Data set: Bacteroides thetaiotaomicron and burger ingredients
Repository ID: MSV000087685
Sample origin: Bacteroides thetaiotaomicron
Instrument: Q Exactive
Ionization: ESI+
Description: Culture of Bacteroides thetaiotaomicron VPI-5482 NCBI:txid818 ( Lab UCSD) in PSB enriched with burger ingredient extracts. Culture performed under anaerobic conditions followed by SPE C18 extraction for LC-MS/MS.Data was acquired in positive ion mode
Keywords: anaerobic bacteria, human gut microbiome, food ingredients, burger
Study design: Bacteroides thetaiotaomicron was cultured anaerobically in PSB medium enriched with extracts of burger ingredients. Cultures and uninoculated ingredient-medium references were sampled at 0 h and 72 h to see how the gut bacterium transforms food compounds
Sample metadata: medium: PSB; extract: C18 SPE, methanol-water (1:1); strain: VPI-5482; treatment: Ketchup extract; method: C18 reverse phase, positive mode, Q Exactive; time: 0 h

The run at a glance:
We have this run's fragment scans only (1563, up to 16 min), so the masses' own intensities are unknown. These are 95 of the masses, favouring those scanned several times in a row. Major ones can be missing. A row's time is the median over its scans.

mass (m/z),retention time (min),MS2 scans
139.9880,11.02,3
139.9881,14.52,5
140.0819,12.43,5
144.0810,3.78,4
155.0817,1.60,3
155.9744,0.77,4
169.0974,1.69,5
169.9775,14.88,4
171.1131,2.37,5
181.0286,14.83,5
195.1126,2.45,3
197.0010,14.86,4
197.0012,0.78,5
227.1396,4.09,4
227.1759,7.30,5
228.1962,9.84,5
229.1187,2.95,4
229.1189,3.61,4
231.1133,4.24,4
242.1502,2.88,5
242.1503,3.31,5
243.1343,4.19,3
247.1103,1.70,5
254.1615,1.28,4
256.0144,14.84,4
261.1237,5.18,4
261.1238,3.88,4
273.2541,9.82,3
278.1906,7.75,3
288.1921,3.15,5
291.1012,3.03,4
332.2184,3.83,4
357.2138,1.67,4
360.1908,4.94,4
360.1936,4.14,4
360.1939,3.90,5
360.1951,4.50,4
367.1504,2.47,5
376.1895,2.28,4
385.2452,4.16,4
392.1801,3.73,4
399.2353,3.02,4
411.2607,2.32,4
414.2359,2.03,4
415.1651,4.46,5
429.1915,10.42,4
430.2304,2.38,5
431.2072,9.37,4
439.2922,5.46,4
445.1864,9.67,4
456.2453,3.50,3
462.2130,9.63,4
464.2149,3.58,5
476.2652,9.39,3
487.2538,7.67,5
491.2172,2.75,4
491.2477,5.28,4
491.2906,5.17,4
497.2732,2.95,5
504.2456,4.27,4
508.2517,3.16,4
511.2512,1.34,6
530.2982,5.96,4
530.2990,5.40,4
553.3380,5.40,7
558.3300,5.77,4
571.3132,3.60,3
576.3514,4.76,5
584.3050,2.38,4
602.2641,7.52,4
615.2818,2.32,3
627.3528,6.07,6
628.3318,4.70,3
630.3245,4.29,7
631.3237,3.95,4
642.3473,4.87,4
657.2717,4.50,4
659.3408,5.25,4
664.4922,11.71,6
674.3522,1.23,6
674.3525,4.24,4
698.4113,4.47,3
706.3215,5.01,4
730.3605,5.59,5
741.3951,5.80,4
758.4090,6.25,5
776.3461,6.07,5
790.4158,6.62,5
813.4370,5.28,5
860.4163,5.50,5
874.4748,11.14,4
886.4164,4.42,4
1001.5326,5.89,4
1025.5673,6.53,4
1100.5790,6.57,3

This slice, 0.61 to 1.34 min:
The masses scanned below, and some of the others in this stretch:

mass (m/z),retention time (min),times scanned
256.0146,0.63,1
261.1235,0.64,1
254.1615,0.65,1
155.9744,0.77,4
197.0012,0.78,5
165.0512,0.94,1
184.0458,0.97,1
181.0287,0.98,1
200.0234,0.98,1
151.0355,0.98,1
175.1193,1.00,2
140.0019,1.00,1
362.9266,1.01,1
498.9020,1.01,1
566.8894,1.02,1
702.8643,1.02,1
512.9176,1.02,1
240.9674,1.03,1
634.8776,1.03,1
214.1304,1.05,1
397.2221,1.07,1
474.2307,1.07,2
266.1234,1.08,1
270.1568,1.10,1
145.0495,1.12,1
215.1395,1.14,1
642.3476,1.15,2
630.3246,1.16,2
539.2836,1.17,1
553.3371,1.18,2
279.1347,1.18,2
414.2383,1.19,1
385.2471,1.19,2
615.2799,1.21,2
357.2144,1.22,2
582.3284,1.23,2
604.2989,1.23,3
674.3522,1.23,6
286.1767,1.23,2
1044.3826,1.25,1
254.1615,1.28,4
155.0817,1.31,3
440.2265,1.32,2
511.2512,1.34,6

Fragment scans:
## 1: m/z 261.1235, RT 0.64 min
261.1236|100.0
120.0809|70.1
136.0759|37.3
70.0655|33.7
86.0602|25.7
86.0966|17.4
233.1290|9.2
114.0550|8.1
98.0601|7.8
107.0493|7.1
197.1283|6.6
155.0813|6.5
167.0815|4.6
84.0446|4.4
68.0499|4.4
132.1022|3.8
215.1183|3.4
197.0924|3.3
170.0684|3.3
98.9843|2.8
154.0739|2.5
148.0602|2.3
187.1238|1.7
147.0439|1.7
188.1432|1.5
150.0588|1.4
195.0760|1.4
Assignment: Composition C14H17N2O3+; not identified further. Estimated probability 1.00. Likely class: Carboxylic acids and derivatives.
Fragment ions:
- 68.0499 C4H6N+
- 70.0655 C4H8N+
- 84.0446 C4H6NO+
- 86.0602 C4H8NO+
- 86.0966 C5H12N+
- 98.0601 C5H8NO+
- 107.0493 C7H7O+
- 114.0550 C5H8NO2+
- 120.0809 C8H10N+
- 136.0759 C8H10NO+
- 155.0813 C7H11N2O2+
- 167.0815 C8H11N2O2+ (loss of C6H6O)
- 197.0924 C9H13N2O3+ (loss of C5H4)
- 215.1183 C13H15N2O+ (loss of CH2O2)
- 233.1290 C13H17N2O2+ (loss of CO)
- 261.1236 C14H17N2O3+ precursor

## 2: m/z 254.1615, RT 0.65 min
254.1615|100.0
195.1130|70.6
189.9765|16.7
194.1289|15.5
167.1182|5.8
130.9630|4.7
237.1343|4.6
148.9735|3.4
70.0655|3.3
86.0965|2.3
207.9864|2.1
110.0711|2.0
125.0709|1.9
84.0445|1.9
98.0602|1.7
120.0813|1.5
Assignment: Composition C11H20N5O2+; not identified further. Estimated probability 0.99. Likely class: Carboxylic acids and derivatives.
Fragment ions:
- 70.0655 C4H8N+
- 167.1182 C9H15N2O+ (loss of C2H5N3O)
- 194.1289 C10H16N3O+ (loss of CH4N2O)
- 195.1130 C10H15N2O2+ (loss of CH5N3)
- 237.1343 C11H17N4O2+ (loss of NH3)
- 254.1615 C11H20N5O2+ precursor

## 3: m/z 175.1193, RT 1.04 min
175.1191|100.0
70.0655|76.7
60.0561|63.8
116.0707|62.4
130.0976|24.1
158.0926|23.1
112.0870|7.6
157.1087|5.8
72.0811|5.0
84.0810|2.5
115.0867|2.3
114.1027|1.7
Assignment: Neutral formula C6H14N4O2 ([M+H]+); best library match Arginine, SMILES N=C(N)NCCCC(N)C(=O)O. (Organic acids and derivatives > Carboxylic acids and derivatives).
Fragment ions:
- 70.0655 C4H8N+
- 72.0811 C4H10N+
- 112.0870 C5H10N3+ (loss of CH5NO2)
- 114.1027 C5H12N3+ (loss of CH3NO2)
- 115.0867 C5H11N2O+ (loss of CH4N2O)
- 116.0707 C5H10NO2+ (*CCCC(N)C(=O)O)
- 130.0976 C5H12N3O+ (loss of CH3NO)
- 157.1087 C6H13N4O+ (loss of H2O)
- 158.0926 C6H12N3O2+ (loss of NH3)
- 175.1191 C6H15N4O2+ precursor

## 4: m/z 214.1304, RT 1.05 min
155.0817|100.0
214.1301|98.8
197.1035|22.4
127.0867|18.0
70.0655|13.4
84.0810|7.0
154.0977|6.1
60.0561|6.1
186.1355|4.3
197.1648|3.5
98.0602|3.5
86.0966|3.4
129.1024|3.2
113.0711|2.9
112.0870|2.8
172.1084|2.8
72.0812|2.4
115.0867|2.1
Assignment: Ion C8H16N5O2+, likely [M+H]+ of C8H15N5O2; structure open. Estimated probability 0.99. Likely class: Carboxylic acids and derivatives.
Possible structures for C8H15N5O2 [M+H]+ (probability):
- 2-[3-[(2S)-3,6-dioxopiperazin-2-yl]propyl]guanidine, NC(N)=NCCCC1NC(=O)CNC1=O (40%)
- CNC(=O)C(CCCN=C(N)N)N=C=O (7%)
- not listed (53%)
Fragment ions:
- 70.0655 C4H8N+
- 84.0810 C5H10N+
- 127.0867 C6H11N2O+ (loss of C2H5N3O)
- 154.0977 C7H12N3O+ (loss of CH4N2O)
- 155.0817 C7H11N2O2+ (loss of CH5N3)
- 186.1355 C7H16N5O+ (loss of CO)
- 197.1035 C8H13N4O2+ (loss of NH3)
- 214.1301 C8H16N5O2+ precursor

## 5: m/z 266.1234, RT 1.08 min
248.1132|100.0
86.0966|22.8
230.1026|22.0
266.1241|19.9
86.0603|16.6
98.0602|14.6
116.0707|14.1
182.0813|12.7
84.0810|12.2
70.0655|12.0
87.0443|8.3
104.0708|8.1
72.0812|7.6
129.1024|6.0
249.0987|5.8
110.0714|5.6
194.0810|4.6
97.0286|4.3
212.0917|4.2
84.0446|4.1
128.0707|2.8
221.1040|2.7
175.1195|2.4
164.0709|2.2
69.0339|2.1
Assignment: Ion C10H20NO7+, likely [M+H]+ of C10H19NO7; structure open. Estimated probability 0.96. Likely class: Carboxylic acids and derivatives.
Possible structures for C10H19NO7 [M+H]+ (probability):
- 1-[(3-carboxypropyl)amino]-1-deoxy-fructofuranose, O=C(O)CCCNCC1(O)OC(CO)C(O)C1O (30%)
- O=C(O)CCCNCC1(O)OCC(O)C(O)C1O (9%)
- O=C(O)CCCNC1C(O)OC(CO)C(O)C1O (6%)
- O=C(O)CCCNCC(=O)C(O)C(O)C(O)CO (4%)
- O=C(O)CCCNCC1OC(O)(CO)C(O)C1O (3%)
- not listed (48%)
Fragment ions:
- 70.0655 C4H8N+
- 72.0812 C4H10N+
- 84.0446 C4H6NO+
- 84.0810 C5H10N+
- 86.0603 C4H8NO+
- 86.0966 C5H12N+
- 87.0443 C4H7O2+
- 97.0286 C5H5O2+
- 98.0602 C5H8NO+
- 104.0708 C4H10NO2+
- 116.0707 C5H10NO2+
- 182.0813 C9H12NO3+
- 194.0810 C10H12NO3+
- 212.0917 C10H14NO4+ (loss of 3 H2O)
- 230.1026 C10H16NO5+ (loss of 2 H2O)
- 248.1132 C10H18NO6+ (loss of H2O)
- 266.1241 C10H20NO7+ precursor

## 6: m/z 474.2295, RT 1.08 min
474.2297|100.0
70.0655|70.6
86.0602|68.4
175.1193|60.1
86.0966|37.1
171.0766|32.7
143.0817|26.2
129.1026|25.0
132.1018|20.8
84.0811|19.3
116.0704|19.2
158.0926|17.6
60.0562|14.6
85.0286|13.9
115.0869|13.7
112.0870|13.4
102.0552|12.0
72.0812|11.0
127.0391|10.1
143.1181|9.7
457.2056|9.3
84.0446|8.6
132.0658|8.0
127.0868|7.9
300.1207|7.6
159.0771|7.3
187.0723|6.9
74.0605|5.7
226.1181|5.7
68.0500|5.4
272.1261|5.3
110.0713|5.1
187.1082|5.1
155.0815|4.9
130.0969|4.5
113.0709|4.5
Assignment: Ion C18H32N7O8+, likely [M+H]+ of C18H31N7O8; structure open. Estimated probability 0.94. Likely class: Polypeptides.
Fragment ions:
- 68.0500 C4H6N+
- 70.0655 C4H8N+
- 72.0812 C4H10N+
- 74.0605 C3H8NO+
- 84.0446 C4H6NO+
- 84.0811 C5H10N+
- 85.0286 C4H5O2+
- 86.0602 C4H8NO+
- 86.0966 C5H12N+
- 102.0552 C4H8NO2+
- 110.0713 C5H8N3+
- 112.0870 C5H10N3+
- 113.0709 C5H9N2O+
- 115.0869 C5H11N2O+
- 116.0704 C5H10NO2+
- 127.0391 C6H7O3+
- 127.0868 C6H11N2O+
- 129.1026 C6H13N2O+
- 130.0969 C5H12N3O+
- 132.0658 C5H10NO3+
- 132.1018 C6H14NO2+
- 143.0817 C6H11N2O2+
- 143.1181 C7H15N2O+
- 155.0815 C7H11N2O2+
- 158.0926 C6H12N3O2+
- 159.0771 C6H11N2O3+
- 171.0766 C7H11N2O3+
- 175.1193 C6H15N4O2+
- 187.1082 C8H15N2O3+
- 226.1181 C10H16N3O3+
- 457.2056 C18H29N6O8+ (loss of NH3)
- 474.2297 C18H32N7O8+ precursor

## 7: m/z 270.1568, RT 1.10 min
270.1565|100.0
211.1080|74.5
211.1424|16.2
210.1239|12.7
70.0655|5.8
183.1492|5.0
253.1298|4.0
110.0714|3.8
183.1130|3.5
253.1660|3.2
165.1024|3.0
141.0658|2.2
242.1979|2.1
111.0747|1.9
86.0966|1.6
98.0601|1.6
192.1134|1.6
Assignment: Ion C11H20N5O3+, likely [M+H]+ of C11H19N5O3; structure open. Estimated probability 0.96. Likely class: Carboxylic acids and derivatives.
Possible structures for C11H19N5O3 [M+H]+ (probability):
- N=C(N)NCCCC1NC(=O)C2CC(O)CN2C1=O (in silico) (17%)
- not listed (83%)
Fragment ions:
- 70.0655 C4H8N+
- 110.0714 C5H8N3+
- 165.1024 C9H13N2O+
- 183.1130 C9H15N2O2+ (loss of C2H5N3O)
- 183.1492 C10H19N2O+ (loss of CHN3O2)
- 210.1239 C10H16N3O2+ (loss of CH4N2O)
- 211.1080 C10H15N2O3+ (loss of CH5N3)
- 211.1424 C9H17N5O+•
- 253.1298 C11H17N4O3+ (loss of NH3)
- 270.1565 C11H20N5O3+ precursor

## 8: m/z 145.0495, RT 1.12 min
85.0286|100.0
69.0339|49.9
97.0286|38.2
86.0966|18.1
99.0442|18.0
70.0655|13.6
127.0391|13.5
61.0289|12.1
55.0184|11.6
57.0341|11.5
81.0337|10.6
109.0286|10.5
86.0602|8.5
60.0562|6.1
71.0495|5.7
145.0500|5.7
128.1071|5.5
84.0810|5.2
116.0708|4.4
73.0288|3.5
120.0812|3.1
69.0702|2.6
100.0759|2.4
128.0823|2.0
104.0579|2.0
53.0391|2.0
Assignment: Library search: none. No formula scored well. Neutral losses: H2O to 127.0391, CH2O2 to 99.0442, C2H4O2 to 85.0286, CH2O2 + H2O to 81.0337. Fragments with one fitting formula: 127.0391 C6H7O3+, 99.0442 C5H7O2+, 97.0286 C5H5O2+, 85.0286 C4H5O2+, 81.0337 C5H5O+, 71.0495 C4H7O+, 69.0339 C4H5O+, 61.0289 C2H5O2+, 57.0341 C3H5O+, 55.0184 C3H3O+.

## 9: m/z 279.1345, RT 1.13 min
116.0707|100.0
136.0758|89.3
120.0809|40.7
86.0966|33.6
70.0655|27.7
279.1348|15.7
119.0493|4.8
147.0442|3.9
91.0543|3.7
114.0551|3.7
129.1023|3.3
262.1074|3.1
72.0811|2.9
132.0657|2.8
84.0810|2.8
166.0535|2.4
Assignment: Level 2: tyrosyl-proline | C14H18N2O4 | [M+H]+ | NC(Cc1ccc(O)cc1)C(=O)N1CCCC1C(=O)O. (Organic acids and derivatives > Carboxylic acids and derivatives).
Fragment ions:
- 70.0655 C4H8N+ pyrrolinium (proline/pyrrolidine immonium)
- 72.0811 C4H10N+
- 84.0810 C5H10N+
- 86.0966 C5H12N+
- 91.0543 C7H7+ benzyl/tropylium
- 114.0551 C5H8NO2+ (*N1CCCC1C(=O)O)
- 116.0707 C5H10NO2+ (*N1CCCC1C(=O)O)
- 119.0493 C8H7O+
- 120.0809 C8H10N+ phenylalanine immonium
- 136.0758 C8H10NO+ tyrosine immonium
- 147.0442 C9H7O2+
- 262.1074 C14H16NO4+ (loss of NH3)
- 279.1348 C14H19N2O4+ precursor

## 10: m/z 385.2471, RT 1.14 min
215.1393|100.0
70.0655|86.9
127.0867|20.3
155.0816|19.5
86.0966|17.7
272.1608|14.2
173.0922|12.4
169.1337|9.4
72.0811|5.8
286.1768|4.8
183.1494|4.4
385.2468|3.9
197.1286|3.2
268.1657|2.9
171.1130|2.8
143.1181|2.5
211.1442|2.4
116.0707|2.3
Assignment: Ion C18H33N4O5+, likely [M+H]+ of C18H32N4O5; structure open. Estimated probability 0.97. Likely class: Polypeptides.
Possible structures for C18H32N4O5 [M+H]+ (probability):
- CC(C)CC(N)C(=O)NCC(=O)N1CCCC1C(=O)NC(C(=O)O)C(C)C (in silico) (11%)
- CCC(C)C(N)C(=O)NCC(=O)N1CCCC1C(=O)NC(C(=O)O)C(C)C (in silico) (9%)
- not listed (80%)
Fragment ions:
- 70.0655 C4H8N+
- 72.0811 C4H10N+
- 86.0966 C5H12N+
- 127.0867 C6H11N2O+
- 155.0816 C7H11N2O2+
- 169.1337 C9H17N2O+
- 173.0922 C7H13N2O3+
- 183.1494 C10H19N2O+
- 215.1393 C10H19N2O3+
- 272.1608 C12H22N3O4+
- 286.1768 C13H24N3O4+ (loss of C5H9NO)
- 385.2468 C18H33N4O5+ precursor

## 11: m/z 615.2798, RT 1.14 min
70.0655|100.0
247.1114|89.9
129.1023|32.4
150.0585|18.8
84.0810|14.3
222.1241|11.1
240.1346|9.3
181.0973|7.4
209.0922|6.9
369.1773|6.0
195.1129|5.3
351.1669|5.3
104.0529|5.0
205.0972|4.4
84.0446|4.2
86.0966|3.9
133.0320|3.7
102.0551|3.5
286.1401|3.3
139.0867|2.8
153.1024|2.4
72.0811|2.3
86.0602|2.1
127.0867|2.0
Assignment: Ion C26H43N6O9S+, likely [M+H]+ of C26H42N6O9S; structure open. Estimated probability 0.97. Likely class: Polypeptides.
Possible structures for C26H42N6O9S [M+H]+ (probability):
- CSCCC(NC(=O)C1CCCN1C(=O)C(CCC(=O)O)NC(=O)C(CCCCN)NC(=O)C1CCC(=O)N1)C(=O)O (in silico) (21%)
- not listed (79%)
Fragment ions:
- 70.0655 C4H8N+
- 84.0446 C4H6NO+
- 84.0810 C5H10N+
- 104.0529 C4H10NS+
- 129.1023 C6H13N2O+
- 150.0585 C5H12NO2S+
- 181.0973 C9H13N2O2+
- 195.1129 C10H15N2O2+
- 205.0972 C11H13N2O2+
- 209.0922 C10H13N2O3+
- 222.1241 C11H16N3O2+
- 240.1346 C11H18N3O3+
- 351.1669 C16H23N4O5+
- 369.1773 C16H25N4O6+

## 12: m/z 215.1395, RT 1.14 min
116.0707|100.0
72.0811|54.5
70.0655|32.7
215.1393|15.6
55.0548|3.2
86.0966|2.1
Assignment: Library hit: Valylproline; C10H18N2O3; [M+H]+; CC(C)C(N)C(=O)N1CCCC1C(=O)O. (Organic acids and derivatives > Carboxylic acids and derivatives).
Fragment ions:
- 55.0548 C4H7+
- 70.0655 C4H8N+ pyrrolinium (proline/pyrrolidine immonium)
- 72.0811 C4H10N+ valine immonium
- 86.0966 C5H12N+
- 116.0707 C5H10NO2+ (*N1CCCC1C(=O)O)
- 215.1393 C10H19N2O3+ precursor

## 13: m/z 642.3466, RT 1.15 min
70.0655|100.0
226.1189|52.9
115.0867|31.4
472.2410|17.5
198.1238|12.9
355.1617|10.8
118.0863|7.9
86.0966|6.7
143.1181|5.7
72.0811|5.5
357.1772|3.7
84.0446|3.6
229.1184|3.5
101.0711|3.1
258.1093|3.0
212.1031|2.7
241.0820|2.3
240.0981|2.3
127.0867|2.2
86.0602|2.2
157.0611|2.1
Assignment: Ion C28H48N7O10+, likely [M+H]+ of C28H47N7O10; structure open. Estimated probability 1.00.
Fragment ions:
- 70.0655 C4H8N+
- 72.0811 C4H10N+
- 86.0966 C5H12N+
- 115.0867 C5H11N2O+
- 118.0863 C5H12NO2+
- 143.1181 C7H15N2O+
- 198.1238 C9H16N3O2+
- 226.1189 C10H16N3O3+
- 355.1617 C15H23N4O6+
- 472.2410 C20H34N5O8+

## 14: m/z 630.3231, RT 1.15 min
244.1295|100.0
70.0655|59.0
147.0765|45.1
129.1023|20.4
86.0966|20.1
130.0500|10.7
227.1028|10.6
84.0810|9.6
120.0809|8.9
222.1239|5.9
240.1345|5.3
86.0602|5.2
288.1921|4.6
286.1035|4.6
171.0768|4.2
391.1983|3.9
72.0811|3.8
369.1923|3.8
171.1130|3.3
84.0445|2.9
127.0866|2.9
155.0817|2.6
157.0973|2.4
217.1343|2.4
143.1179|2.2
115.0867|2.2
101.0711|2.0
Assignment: Ion C30H44N7O8+, likely [M+H]+ of C30H43N7O8; structure open. Estimated probability 0.98. Likely class: Polypeptides.
Possible structures for C30H43N7O8 [M+H]+ (probability):
- NCCCCC(NC(=O)C1CCC(=O)N1)C(=O)NC(Cc1ccccc1)C(=O)N1CCCC1C(=O)NC(CCC(N)=O)C(=O)O (in silico) (23%)
- not listed (77%)
Fragment ions:
- 70.0655 C4H8N+
- 84.0810 C5H10N+
- 86.0602 C4H8NO+
- 86.0966 C5H12N+
- 120.0809 C8H10N+
- 129.1023 C6H13N2O+
- 130.0500 C5H8NO3+
- 147.0765 C5H11N2O3+
- 171.0768 C7H11N2O3+
- 222.1239 C11H16N3O2+
- 227.1028 C10H15N2O4+
- 240.1345 C11H18N3O3+
- 244.1295 C10H18N3O4+
- 286.1035 C11H16N3O6+
- 288.1921 C13H26N3O4+

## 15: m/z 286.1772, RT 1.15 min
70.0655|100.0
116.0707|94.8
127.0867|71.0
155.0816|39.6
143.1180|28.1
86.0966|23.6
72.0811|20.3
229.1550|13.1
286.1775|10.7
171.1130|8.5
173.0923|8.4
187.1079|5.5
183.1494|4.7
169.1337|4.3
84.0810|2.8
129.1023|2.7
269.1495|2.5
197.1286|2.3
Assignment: Ion C13H24N3O4+, likely [M+H]+ of C13H23N3O4; structure open. Estimated probability 0.97.
Possible structures for C13H23N3O4 [M+H]+ (probability):
- Gly-Pro-Ile, CCC(C)C(NC(=O)C1CCCN1C(=O)CN)C(=O)O (15%)
- Gly-Pro-Leu, CC(C)CC(NC(=O)C1CCCN1C(=O)CN)C(=O)O (10%)
- not listed (75%)
Fragment ions:
- 70.0655 C4H8N+
- 72.0811 C4H10N+
- 86.0966 C5H12N+
- 116.0707 C5H10NO2+
- 127.0867 C6H11N2O+
- 143.1180 C7H15N2O+
- 155.0816 C7H11N2O2+
- 169.1337 C9H17N2O+
- 171.1130 C8H15N2O2+
- 173.0923 C7H13N2O3+
- 183.1494 C10H19N2O+
- 187.1079 C8H15N2O3+ (loss of C5H9NO)
- 229.1550 C11H21N2O3+ (loss of C2H3NO)
- 286.1775 C13H24N3O4+ precursor

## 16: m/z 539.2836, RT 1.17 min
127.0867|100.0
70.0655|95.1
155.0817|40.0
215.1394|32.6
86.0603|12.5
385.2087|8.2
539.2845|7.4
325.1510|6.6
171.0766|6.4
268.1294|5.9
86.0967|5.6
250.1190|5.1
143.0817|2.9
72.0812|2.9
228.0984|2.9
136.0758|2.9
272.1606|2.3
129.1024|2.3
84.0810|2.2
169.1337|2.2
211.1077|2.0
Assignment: Ion C24H39N6O8+, likely [M+H]+ of C24H38N6O8; structure open. Estimated probability 0.99. Likely class: Polypeptides.
Possible structures for C24H38N6O8 [M+H]+ (probability):
- CC(C)C(NC(=O)C1CCCN1C(=O)CNC(=O)C1CC(O)CN1C(=O)C1CCCN1C(=O)CN)C(=O)O (in silico) (15%)
- not listed (85%)
Fragment ions:
- 70.0655 C4H8N+
- 86.0603 C4H8NO+
- 86.0967 C5H12N+
- 127.0867 C6H11N2O+
- 155.0817 C7H11N2O2+
- 171.0766 C7H11N2O3+
- 215.1394 C10H19N2O3+
- 250.1190 C12H16N3O3+
- 268.1294 C12H18N3O4+
- 325.1510 C14H21N4O5+
- 385.2087 C17H29N4O6+
- 539.2845 C24H39N6O8+ precursor

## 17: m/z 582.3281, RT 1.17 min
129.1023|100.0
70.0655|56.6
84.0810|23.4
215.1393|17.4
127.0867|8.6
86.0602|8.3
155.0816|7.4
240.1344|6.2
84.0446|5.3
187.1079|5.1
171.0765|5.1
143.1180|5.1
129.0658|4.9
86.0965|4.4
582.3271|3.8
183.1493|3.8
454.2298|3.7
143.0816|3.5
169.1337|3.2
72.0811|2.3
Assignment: Ion C26H44N7O8+, likely [M+H]+ of C26H43N7O8; structure open. Estimated probability 0.90.
Possible structures for C26H43N7O8 [M+H]+ (probability):
- CC(C)C(NC(=O)C1CCCN1C(=O)C(CCCCN)NC(=O)C(CCC(N)=O)NC(=O)C1CCC(=O)N1)C(=O)O (in silico) (21%)
- not listed (79%)
Fragment ions:
- 70.0655 C4H8N+
- 84.0446 C4H6NO+
- 84.0810 C5H10N+
- 86.0602 C4H8NO+
- 86.0965 C5H12N+
- 127.0867 C6H11N2O+
- 129.0658 C5H9N2O2+
- 129.1023 C6H13N2O+
- 143.1180 C7H15N2O+
- 155.0816 C7H11N2O2+
- 171.0765 C7H11N2O3+
- 187.1079 C8H15N2O3+
- 215.1393 C10H19N2O3+
- 240.1344 C11H18N3O3+
- 582.3271 C26H44N7O8+ precursor

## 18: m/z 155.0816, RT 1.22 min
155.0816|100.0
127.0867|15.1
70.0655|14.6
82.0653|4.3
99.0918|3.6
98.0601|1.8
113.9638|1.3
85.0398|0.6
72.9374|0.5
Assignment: Composition C7H11N2O2+; not identified further. Estimated probability 1.00. Likely class: Carboxylic acids and derivatives. Possibly formed in the source.
Fragment ions:
- 70.0655 C4H8N+ (loss of C3H3NO2)
- 82.0653 C5H8N+ (loss of C2H3NO2)
- 98.0601 C5H8NO+ (loss of C2H3NO)
- 99.0918 C5H11N2+ (loss of C2O2)
- 127.0867 C6H11N2O+ (loss of CO)
- 155.0816 C7H11N2O2+ precursor

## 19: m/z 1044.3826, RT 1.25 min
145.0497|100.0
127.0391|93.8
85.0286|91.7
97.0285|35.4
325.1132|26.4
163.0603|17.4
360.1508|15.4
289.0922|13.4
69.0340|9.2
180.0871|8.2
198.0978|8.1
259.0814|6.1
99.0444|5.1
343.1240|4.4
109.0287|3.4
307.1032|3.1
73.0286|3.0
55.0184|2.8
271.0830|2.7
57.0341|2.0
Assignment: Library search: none. No formula scored well. Fragments with one fitting formula: 163.0603 C6H11O5+, 145.0497 C6H9O4+, 127.0391 C6H7O3+, 99.0444 C5H7O2+, 97.0285 C5H5O2+, 85.0286 C4H5O2+, 69.0340 C4H5O+. Possible markers: 163.0603 (hexose oxonium).

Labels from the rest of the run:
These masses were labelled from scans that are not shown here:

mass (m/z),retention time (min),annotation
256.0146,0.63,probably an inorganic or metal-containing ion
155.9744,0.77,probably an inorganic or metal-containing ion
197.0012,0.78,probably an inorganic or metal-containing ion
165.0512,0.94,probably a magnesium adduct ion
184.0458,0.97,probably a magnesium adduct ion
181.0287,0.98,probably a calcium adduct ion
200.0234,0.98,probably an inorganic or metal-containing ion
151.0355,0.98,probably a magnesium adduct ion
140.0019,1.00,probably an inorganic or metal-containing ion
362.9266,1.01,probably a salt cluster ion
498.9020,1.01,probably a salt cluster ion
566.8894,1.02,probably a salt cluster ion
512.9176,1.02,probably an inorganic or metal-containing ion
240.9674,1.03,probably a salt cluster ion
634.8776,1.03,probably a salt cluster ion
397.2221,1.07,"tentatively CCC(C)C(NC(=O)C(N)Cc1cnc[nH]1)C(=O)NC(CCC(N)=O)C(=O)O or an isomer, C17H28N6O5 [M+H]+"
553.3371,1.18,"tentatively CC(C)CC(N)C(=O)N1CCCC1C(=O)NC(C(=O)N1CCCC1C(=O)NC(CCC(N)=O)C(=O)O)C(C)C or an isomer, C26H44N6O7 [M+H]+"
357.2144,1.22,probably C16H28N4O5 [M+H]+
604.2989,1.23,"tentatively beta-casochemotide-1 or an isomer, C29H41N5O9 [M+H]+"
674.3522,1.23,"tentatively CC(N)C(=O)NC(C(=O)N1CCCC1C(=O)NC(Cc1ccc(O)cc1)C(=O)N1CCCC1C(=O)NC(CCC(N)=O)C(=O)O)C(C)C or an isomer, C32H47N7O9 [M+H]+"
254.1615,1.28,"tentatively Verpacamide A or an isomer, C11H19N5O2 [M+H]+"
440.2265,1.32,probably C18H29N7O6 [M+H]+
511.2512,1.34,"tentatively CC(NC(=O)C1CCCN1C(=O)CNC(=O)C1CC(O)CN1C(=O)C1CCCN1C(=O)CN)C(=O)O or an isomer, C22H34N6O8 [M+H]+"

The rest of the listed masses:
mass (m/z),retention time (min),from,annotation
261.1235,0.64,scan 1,C14H17N2O3+
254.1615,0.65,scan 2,C11H20N5O2+
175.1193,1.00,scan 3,"putatively Arginine, C6H14N4O2 [M+H]+"
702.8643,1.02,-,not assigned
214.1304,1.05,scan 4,probably C8H15N5O2 [M+H]+
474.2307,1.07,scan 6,probably C18H31N7O8 [M+H]+
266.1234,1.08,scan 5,probably C10H19NO7 [M+H]+
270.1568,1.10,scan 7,probably C11H19N5O3 [M+H]+
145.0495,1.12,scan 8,not assigned
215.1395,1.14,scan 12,"putatively Valylproline, C10H18N2O3 [M+H]+"
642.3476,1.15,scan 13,probably C28H47N7O10 [M+H]+
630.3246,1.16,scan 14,probably C30H43N7O8 [M+H]+
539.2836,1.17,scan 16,probably C24H38N6O8 [M+H]+
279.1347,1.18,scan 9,"putatively tyrosyl-proline, C14H18N2O4 [M+H]+"
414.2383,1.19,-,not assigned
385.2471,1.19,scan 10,probably C18H32N4O5 [M+H]+
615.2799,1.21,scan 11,probably C26H42N6O9S [M+H]+
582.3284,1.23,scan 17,probably C26H43N7O8 [M+H]+
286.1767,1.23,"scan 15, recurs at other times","probably C13H23N3O4 [M+H]+ (perhaps background, or a peak's tail)"
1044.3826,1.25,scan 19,not assigned
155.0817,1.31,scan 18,C7H11N2O2+